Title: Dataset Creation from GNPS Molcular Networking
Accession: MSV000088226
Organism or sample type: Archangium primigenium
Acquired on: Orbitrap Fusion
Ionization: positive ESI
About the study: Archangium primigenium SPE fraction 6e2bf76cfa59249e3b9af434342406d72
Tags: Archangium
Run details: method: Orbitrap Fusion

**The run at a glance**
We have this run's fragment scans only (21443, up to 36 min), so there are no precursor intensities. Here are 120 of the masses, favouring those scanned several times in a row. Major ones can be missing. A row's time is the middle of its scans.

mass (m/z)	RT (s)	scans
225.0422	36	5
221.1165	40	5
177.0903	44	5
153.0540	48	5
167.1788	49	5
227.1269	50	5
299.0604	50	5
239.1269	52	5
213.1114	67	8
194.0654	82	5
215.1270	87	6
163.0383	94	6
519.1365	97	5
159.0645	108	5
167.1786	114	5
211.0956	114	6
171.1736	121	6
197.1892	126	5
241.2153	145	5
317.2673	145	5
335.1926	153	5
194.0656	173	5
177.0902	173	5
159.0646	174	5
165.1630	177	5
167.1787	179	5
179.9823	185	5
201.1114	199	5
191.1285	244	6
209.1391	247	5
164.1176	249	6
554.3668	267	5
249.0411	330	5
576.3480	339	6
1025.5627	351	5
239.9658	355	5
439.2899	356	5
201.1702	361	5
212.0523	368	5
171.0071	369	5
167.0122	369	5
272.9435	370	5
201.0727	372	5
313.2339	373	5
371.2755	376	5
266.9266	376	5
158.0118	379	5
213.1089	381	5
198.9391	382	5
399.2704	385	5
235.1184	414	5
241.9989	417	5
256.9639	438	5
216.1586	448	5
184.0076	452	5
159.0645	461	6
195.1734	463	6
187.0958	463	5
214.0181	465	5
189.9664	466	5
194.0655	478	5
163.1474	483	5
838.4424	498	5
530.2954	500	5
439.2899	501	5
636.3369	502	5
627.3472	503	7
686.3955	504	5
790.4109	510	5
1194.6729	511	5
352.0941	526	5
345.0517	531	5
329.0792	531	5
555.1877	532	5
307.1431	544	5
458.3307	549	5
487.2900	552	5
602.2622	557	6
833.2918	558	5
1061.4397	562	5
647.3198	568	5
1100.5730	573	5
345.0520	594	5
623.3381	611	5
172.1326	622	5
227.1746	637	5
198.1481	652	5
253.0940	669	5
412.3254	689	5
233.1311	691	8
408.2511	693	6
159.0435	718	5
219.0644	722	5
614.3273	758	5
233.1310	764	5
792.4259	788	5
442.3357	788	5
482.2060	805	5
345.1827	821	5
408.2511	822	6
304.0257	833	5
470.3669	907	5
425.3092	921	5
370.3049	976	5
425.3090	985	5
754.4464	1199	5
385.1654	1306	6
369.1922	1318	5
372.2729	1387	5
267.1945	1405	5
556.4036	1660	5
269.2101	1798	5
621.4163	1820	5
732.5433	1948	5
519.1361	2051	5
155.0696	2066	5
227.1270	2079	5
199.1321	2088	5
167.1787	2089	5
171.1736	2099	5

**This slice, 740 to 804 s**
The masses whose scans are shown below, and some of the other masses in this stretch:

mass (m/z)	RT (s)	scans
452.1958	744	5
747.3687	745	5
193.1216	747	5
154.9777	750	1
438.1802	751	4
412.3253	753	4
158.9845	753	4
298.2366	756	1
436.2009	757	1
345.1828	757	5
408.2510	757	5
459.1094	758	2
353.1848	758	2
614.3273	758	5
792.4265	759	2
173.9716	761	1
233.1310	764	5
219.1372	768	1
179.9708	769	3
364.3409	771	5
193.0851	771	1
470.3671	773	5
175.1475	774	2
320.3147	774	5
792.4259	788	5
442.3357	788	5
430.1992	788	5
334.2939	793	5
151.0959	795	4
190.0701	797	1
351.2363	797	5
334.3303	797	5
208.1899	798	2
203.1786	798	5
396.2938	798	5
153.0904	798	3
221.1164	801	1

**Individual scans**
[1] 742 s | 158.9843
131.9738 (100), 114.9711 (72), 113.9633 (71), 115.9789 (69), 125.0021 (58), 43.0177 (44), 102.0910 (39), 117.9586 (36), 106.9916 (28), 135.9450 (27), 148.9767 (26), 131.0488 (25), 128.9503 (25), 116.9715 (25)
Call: Probably not a sample metabolite as such: iron adduct ion, FeC3H7N2O2+. (p = 0.97)

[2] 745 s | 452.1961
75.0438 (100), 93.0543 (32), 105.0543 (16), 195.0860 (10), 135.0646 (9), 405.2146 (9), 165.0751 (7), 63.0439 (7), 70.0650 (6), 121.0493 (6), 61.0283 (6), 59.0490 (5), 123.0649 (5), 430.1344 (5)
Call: Small ions: 165.0751 C6H13O5+, 135.0646 C5H11O4+, 123.0649 C4H11O4+, 121.0493 C4H9O4+, 105.0543 C4H9O3+, 93.0543 C3H9O3+, 75.0438 C3H7O2+, 70.0650 C4H8N+, 63.0439 C2H7O2+, 61.0283 C2H5O2+, 59.0490 C3H7O+. Ranked ion formulas (unconfirmed): C15H34NO14+, score 0.29.

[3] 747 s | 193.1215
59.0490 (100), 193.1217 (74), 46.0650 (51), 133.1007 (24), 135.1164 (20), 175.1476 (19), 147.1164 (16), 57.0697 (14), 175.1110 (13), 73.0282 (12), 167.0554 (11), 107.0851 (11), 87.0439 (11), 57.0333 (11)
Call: Ion formula C12H17O2+; adduct and structure open. (p = 1.00).
Fragment ions: 57.0333 = C3H5O+; 57.0697 = C4H9+; 59.0490 = C3H7O+; 73.0282 = C3H5O2+; 87.0439 = C4H7O2+; 107.0851 = C8H11+ (loss of C4H6O2); 133.1007 = C10H13+ (loss of C2H4O2); 135.1164 = C10H15+ (loss of C2H2O2); 147.1164 = C11H15+ (loss of CH2O2); 175.1110 = C12H15O+ (loss of H2O); 193.1217 = C12H17O2+ precursor

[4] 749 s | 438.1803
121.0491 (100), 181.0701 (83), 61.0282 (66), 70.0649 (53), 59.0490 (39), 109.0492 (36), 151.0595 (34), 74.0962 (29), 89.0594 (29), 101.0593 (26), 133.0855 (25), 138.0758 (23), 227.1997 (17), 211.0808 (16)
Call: Small ions: 151.0595 C5H11O5+, 133.0855 C6H13O3+, 121.0491 C4H9O4+, 109.0492 C3H9O4+, 101.0593 C5H9O2+, 89.0594 C4H9O2+, 74.0962 C4H12N+, 70.0649 C4H8N+, 61.0282 C2H5O2+, 59.0490 C3H7O+. Often a marker: 133.0855 (polyethylene glycol unit), 89.0594 (polyethylene glycol unit), 70.0649 (proline immonium); isomers are possible.

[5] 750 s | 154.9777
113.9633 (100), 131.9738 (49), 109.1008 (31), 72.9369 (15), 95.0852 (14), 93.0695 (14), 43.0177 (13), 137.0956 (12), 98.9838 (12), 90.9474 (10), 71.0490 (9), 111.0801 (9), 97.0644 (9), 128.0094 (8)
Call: Probably not a sample metabolite as such: iron adduct ion, FeC3H5N3O+. (p = 0.96)

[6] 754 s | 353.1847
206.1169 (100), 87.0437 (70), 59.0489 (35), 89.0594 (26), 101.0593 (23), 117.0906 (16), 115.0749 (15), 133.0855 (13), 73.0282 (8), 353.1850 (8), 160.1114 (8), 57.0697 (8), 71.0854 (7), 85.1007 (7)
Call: Likely formula C21H24N2O3 ([M+H]+, ion C21H25N2O3+). (p = 0.97).
Fragment ions: 57.0697 = C4H9+; 59.0489 = C3H7O+; 71.0854 = C5H11+; 73.0282 = C3H5O2+; 85.1007 = C6H13+; 87.0437 = C4H7O2+; 101.0593 = C5H9O2+; 115.0749 = C6H11O2+; 117.0906 = C6H13O2+; 160.1114 = C11H14N+; 206.1169 = C12H16NO2+; 353.1850 = C21H25N2O3+ precursor

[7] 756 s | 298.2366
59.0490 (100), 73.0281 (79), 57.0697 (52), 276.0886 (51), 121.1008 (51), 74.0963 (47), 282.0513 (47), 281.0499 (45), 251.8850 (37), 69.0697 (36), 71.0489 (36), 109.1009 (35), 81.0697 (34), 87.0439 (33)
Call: Ion formula C17H32NO3+; adduct and structure open. (p = 0.97).
Fragment ions: 57.0697 = C4H9+; 59.0490 = C3H7O+; 69.0697 = C5H9+; 71.0489 = C4H7O+; 73.0281 = C3H5O2+; 81.0697 = C6H9+; 87.0439 = C4H7O2+; 109.1009 = C8H13+; 121.1008 = C9H13+

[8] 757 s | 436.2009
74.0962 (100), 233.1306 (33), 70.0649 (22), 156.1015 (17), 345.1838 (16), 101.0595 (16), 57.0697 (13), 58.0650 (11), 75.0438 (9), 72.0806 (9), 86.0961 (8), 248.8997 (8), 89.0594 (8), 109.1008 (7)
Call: Small ions: 156.1015 C8H14NO2+, 109.1008 C8H13+, 101.0595 C5H9O2+, 89.0594 C4H9O2+, 86.0961 C5H12N+, 75.0438 C3H7O2+, 74.0962 C4H12N+, 72.0806 C4H10N+, 70.0649 C4H8N+, 58.0650 C3H8N+, 57.0697 C4H9+. Often a marker: 70.0649 (proline immonium); isomers are possible.

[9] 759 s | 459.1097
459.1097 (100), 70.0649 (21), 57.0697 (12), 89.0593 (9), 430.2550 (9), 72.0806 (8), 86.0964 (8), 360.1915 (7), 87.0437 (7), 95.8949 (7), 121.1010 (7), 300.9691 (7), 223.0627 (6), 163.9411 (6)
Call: Small ions: 121.1010 C9H13+, 89.0593 C4H9O2+, 87.0437 C4H7O2+, 86.0964 C5H12N+, 72.0806 C4H10N+, 70.0649 C4H8N+, 57.0697 C4H9+. Often a marker: 89.0593 (polyethylene glycol unit), 86.0964 (leucine or isoleucine immonium), 70.0649 (proline immonium); isomers are possible.

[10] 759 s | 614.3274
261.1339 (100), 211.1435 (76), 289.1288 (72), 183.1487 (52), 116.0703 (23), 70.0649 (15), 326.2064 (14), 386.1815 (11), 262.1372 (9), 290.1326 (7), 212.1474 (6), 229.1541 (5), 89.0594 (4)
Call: Ion formula probably C30H44N7O7+. (p = 0.57).
Fragment ions: 70.0649 = C4H8N+; 116.0703 = C5H10NO2+; 183.1487 = C10H19N2O+; 211.1435 = C11H19N2O2+; 229.1541 = C11H21N2O3+; 261.1339 = C13H17N4O2+; 289.1288 = C14H17N4O3+; 326.2064 = C16H28N3O4+; 386.1815 = C19H24N5O4+

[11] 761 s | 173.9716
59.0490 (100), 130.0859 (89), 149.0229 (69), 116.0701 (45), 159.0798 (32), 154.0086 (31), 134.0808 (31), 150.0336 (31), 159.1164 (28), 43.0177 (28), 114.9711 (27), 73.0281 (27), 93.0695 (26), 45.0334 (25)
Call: Unknown.

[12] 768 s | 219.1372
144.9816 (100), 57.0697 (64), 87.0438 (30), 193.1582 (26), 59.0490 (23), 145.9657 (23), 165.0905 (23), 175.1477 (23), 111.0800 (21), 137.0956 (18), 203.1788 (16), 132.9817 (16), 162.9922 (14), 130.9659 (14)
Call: Ion formula probably C14H19O2+. (p = 0.57).
Fragment ions: 57.0697 = C4H9+; 59.0490 = C3H7O+; 87.0438 = C4H7O2+; 111.0800 = C7H11O+; 137.0956 = C9H13O+ (loss of C5H6O); 165.0905 = C10H13O2+ (loss of C4H6); 175.1477 = C13H19+ (loss of CO2)

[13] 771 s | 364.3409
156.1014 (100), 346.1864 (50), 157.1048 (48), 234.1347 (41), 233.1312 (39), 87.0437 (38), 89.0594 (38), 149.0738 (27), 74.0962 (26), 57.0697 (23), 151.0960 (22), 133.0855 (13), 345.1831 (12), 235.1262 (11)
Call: Ion formula probably C20H46NO4+. The call may need more than this one scan.

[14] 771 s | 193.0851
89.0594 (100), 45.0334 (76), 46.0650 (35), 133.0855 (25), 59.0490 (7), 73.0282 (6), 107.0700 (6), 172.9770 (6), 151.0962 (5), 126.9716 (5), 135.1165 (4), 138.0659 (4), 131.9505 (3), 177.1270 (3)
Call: Likely formula C11H12O3 ([M+H]+, ion C11H13O3+). (p = 0.88).
Fragment ions: 45.0334 = C2H5O+; 59.0490 = C3H7O+; 73.0282 = C3H5O2+

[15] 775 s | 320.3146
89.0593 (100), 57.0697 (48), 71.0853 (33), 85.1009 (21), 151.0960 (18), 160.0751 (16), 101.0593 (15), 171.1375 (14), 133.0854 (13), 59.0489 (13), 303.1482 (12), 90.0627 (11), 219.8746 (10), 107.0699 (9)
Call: Ion formula probably C18H42NO3+. (p = 0.70).
Structure candidates for C18H38O3 [M+NH4]+, most likely first: 0.23 2-(2-tetradecoxyethoxy)ethanol, CCCCCCCCCCCCCCOCCOCCO; 0.77 none of these
Fragment ions: 57.0697 = C4H9+; 59.0489 = C3H7O+; 71.0853 = C5H11+; 85.1009 = C6H13+; 101.0593 = C5H9O2+; 107.0699 = C4H11O3+; 171.1375 = C10H19O2+

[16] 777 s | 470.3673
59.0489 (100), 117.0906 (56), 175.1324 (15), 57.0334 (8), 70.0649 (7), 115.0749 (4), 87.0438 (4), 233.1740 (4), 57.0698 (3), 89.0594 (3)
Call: Likely formula C23H48O8 ([M+NH4]+, ion C23H52NO8+). (p = 0.95). Likely class: Organooxygen compounds.
Structure candidates for C23H48O8 [M+NH4]+, most likely first: 0.19 CCOCC(C)OCC(C)OCC(C)OCC(C)OCC(C)OCC(C)OCC(C)O; 0.18 CCOC(C)COC(C)COC(C)COC(C)COC(C)COC(C)COC(C)CO; 0.63 none of these
Fragment ions: 57.0334 = C3H5O+; 59.0489 = C3H7O+; 115.0749 = C6H11O2+; 117.0906 = C6H13O2+; 175.1324 = C9H19O3+

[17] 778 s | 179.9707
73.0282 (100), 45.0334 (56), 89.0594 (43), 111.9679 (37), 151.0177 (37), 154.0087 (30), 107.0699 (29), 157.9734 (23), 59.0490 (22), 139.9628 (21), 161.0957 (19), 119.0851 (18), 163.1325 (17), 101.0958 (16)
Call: No annotation.

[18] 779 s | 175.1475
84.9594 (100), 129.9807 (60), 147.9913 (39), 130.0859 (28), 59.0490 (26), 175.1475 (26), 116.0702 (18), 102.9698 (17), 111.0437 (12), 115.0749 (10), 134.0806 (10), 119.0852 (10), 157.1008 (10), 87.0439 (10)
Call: Ion formula C13H19+; adduct and structure open. Possibly formed in the source. Much of the strong signal is not assigned to this ion.

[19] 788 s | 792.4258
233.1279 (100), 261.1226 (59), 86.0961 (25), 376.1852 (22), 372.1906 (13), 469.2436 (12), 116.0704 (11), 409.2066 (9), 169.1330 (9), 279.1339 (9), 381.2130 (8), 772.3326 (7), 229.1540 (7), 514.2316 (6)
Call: Small ions: 169.1330 C9H17N2O+, 116.0704 C5H10NO2+, 86.0961 C5H12N+. Often a marker: 86.0961 (leucine or isoleucine immonium); isomers are possible.

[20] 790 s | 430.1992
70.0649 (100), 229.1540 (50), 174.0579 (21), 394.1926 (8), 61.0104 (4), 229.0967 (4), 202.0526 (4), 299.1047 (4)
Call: Likely formula C19H31N3O6S ([M+H]+, ion C19H32N3O6S+). (p = 0.95).
Fragment ions: 61.0104 = C2H5S+; 70.0649 = C4H8N+; 174.0579 = C7H12NO2S+; 229.1540 = C11H21N2O3+

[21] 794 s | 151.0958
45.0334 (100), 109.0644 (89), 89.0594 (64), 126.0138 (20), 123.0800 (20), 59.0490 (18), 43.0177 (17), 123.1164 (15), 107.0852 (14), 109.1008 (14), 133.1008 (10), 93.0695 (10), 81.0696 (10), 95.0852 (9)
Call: Likely formula C6H14O4 ([M+H]+, ion C6H15O4+). (p = 0.99).
Structure candidates for C6H14O4 [M+H]+, most likely first: 0.29 Triethylene glycol, OCCOCCOCCO; 0.71 none of these
Fragment ions: 43.0177 = C2H3O+; 45.0334 = C2H5O+; 59.0490 = C3H7O+ (loss of C3H8O3); 89.0594 = C4H9O2+ (loss of C2H6O2)

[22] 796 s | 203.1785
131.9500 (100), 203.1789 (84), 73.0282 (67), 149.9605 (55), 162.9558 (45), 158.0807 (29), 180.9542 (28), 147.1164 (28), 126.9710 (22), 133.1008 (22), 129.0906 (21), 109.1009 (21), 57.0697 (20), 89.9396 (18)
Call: Ion formula C15H23+; adduct and structure open. Much of the strong signal is not assigned to this ion.

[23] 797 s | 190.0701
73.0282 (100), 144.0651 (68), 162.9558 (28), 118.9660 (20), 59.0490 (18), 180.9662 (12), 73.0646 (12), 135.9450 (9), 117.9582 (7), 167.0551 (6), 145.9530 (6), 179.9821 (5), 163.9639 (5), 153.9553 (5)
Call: Likely formula C7H11NO5 ([M+H]+, ion C7H12NO5+). (p = 0.88).
Fragment ions: 59.0490 = C3H7O+; 73.0282 = C3H5O2+; 73.0646 = C4H9O+; 144.0651 = C6H10NO3+ (loss of CH2O2)

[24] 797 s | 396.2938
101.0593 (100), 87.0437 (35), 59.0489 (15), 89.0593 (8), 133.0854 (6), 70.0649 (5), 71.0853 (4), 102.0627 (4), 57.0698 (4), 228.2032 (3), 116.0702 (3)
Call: Likely formula C19H38O7 ([M+NH4]+, ion C19H42NO7+). (p = 0.84).
Fragment ions: 59.0489 = C3H7O+; 87.0437 = C4H7O2+; 89.0593 = C4H9O2+; 101.0593 = C5H9O2+; 133.0854 = C6H13O3+

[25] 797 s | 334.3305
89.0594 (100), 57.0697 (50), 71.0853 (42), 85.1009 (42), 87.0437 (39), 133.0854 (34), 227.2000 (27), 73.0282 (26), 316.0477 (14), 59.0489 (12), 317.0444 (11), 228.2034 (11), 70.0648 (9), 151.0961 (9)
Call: Likely formula C19H40O3 ([M+NH4]+, ion C19H44NO3+). (p = 0.78).
Structure candidates for C19H40O3 [M+NH4]+, most likely first: 0.46 2-(2-pentadecoxyethoxy)ethanol, CCCCCCCCCCCCCCCOCCOCCO; 0.54 none of these
Fragment ions: 57.0697 = C4H9+; 59.0489 = C3H7O+; 71.0853 = C5H11+; 73.0282 = C3H5O2+; 85.1009 = C6H13+; 87.0437 = C4H7O2+

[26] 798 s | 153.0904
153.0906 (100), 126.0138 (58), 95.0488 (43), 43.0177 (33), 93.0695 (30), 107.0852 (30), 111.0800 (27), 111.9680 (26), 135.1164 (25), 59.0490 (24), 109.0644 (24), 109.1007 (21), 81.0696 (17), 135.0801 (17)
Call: Likely formula C9H12O2 ([M+H]+, ion C9H13O2+). (p = 0.94).
Fragment ions: 43.0177 = C2H3O+; 59.0490 = C3H7O+ (loss of C6H6O); 81.0696 = C6H9+ (loss of C3H4O2); 93.0695 = C7H9+ (loss of C2H4O2); 95.0488 = C6H7O+ (loss of C3H6O); 107.0852 = C8H11+ (loss of CH2O2); 109.0644 = C7H9O+ (loss of C2H4O); 109.1007 = C8H13+ (loss of CO2); 111.0800 = C7H11O+ (loss of C2H2O); 135.0801 = C9H11O+ (loss of H2O); 153.0906 = C9H13O2+ precursor

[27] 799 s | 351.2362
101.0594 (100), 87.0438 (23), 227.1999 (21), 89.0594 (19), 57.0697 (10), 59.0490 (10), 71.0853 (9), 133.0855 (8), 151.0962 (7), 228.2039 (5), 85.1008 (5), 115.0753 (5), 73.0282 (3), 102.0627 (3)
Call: Likely formula C17H34O7 ([M+H]+, ion C17H35O7+). (p = 0.89).
Fragment ions: 57.0697 = C4H9+; 59.0490 = C3H7O+; 71.0853 = C5H11+; 85.1008 = C6H13+; 87.0438 = C4H7O2+; 89.0594 = C4H9O2+; 101.0594 = C5H9O2+; 115.0753 = C6H11O2+; 133.0855 = C6H13O3+; 151.0962 = C6H15O4+; 227.1999 = C14H27O2+

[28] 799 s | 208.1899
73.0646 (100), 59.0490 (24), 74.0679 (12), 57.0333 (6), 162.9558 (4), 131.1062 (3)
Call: Likely formula C10H22O3 ([M+NH4]+, ion C10H26NO3+). (p = 0.89). Likely class: Organooxygen compounds.
Fragment ions: 57.0333 = C3H5O+; 59.0490 = C3H7O+; 73.0646 = C4H9O+

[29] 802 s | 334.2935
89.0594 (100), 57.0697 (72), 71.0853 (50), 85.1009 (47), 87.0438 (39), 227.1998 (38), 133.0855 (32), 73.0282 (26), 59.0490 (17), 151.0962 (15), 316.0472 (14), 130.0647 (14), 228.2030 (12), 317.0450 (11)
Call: Ion formula probably C18H40NO4+. (p = 0.59).
Structure candidates for C18H36O4 [M+NH4]+, most likely first: 0.25 2-[2-(2-dodec-1-enoxyethoxy)ethoxy]ethanol, CCCCCCCCCCC=COCCOCCOCCO; 0.75 none of these
Fragment ions: 57.0697 = C4H9+; 59.0490 = C3H7O+; 71.0853 = C5H11+; 73.0282 = C3H5O2+; 85.1009 = C6H13+; 87.0438 = C4H7O2+; 151.0962 = C6H15O4+

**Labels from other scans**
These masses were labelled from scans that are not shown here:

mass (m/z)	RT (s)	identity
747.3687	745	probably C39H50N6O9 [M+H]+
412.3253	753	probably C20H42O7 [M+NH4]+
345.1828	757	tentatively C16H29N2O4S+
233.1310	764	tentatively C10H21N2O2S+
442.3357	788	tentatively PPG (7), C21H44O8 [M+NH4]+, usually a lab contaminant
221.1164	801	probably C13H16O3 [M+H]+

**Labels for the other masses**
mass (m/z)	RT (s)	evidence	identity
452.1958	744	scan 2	no label
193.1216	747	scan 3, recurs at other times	C12H17O2+ (perhaps background, or a peak's tail)
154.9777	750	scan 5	probably an iron adduct ion
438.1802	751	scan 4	no label
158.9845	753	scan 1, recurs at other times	probably an iron adduct ion (perhaps background, or a peak's tail)
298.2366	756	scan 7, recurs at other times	C17H32NO3+ (perhaps background, or a peak's tail)
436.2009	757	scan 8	no label
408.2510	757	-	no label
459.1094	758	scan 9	no label
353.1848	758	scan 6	probably C21H24N2O3 [M+H]+
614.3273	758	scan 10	tentatively C30H44N7O7+
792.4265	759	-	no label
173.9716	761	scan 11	no label
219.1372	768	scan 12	tentatively C14H19O2+
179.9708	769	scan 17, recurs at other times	no label (perhaps background, or a peak's tail)
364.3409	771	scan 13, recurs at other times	tentatively C20H46NO4+ (perhaps background, or a peak's tail)
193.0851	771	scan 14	probably C11H12O3 [M+H]+
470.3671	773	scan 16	probably C23H48O8 [M+NH4]+
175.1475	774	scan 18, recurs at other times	probably C13H19+ (the spectrum may be mixed) (perhaps background, or a peak's tail)
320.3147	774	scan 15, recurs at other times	tentatively C18H42NO3+ (perhaps background, or a peak's tail)
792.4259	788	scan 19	no label
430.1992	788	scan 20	probably C19H31N3O6S [M+H]+
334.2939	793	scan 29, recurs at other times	tentatively C18H40NO4+ (perhaps background, or a peak's tail)
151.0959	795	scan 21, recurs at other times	probably C6H14O4 [M+H]+ (perhaps background, or a peak's tail)
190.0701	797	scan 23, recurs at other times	probably C7H11NO5 [M+H]+ (perhaps background, or a peak's tail)
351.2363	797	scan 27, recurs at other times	probably C17H34O7 [M+H]+ (perhaps background, or a peak's tail)
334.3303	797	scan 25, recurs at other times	probably C19H40O3 [M+NH4]+ (perhaps background, or a peak's tail)
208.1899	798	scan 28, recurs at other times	probably C10H22O3 [M+NH4]+ (perhaps background, or a peak's tail)
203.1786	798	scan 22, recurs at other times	probably C15H23+ (the spectrum may be mixed) (perhaps background, or a peak's tail)
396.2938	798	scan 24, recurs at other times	probably C19H38O7 [M+NH4]+ (perhaps background, or a peak's tail)
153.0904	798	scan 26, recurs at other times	probably C9H12O2 [M+H]+ (perhaps background, or a peak's tail)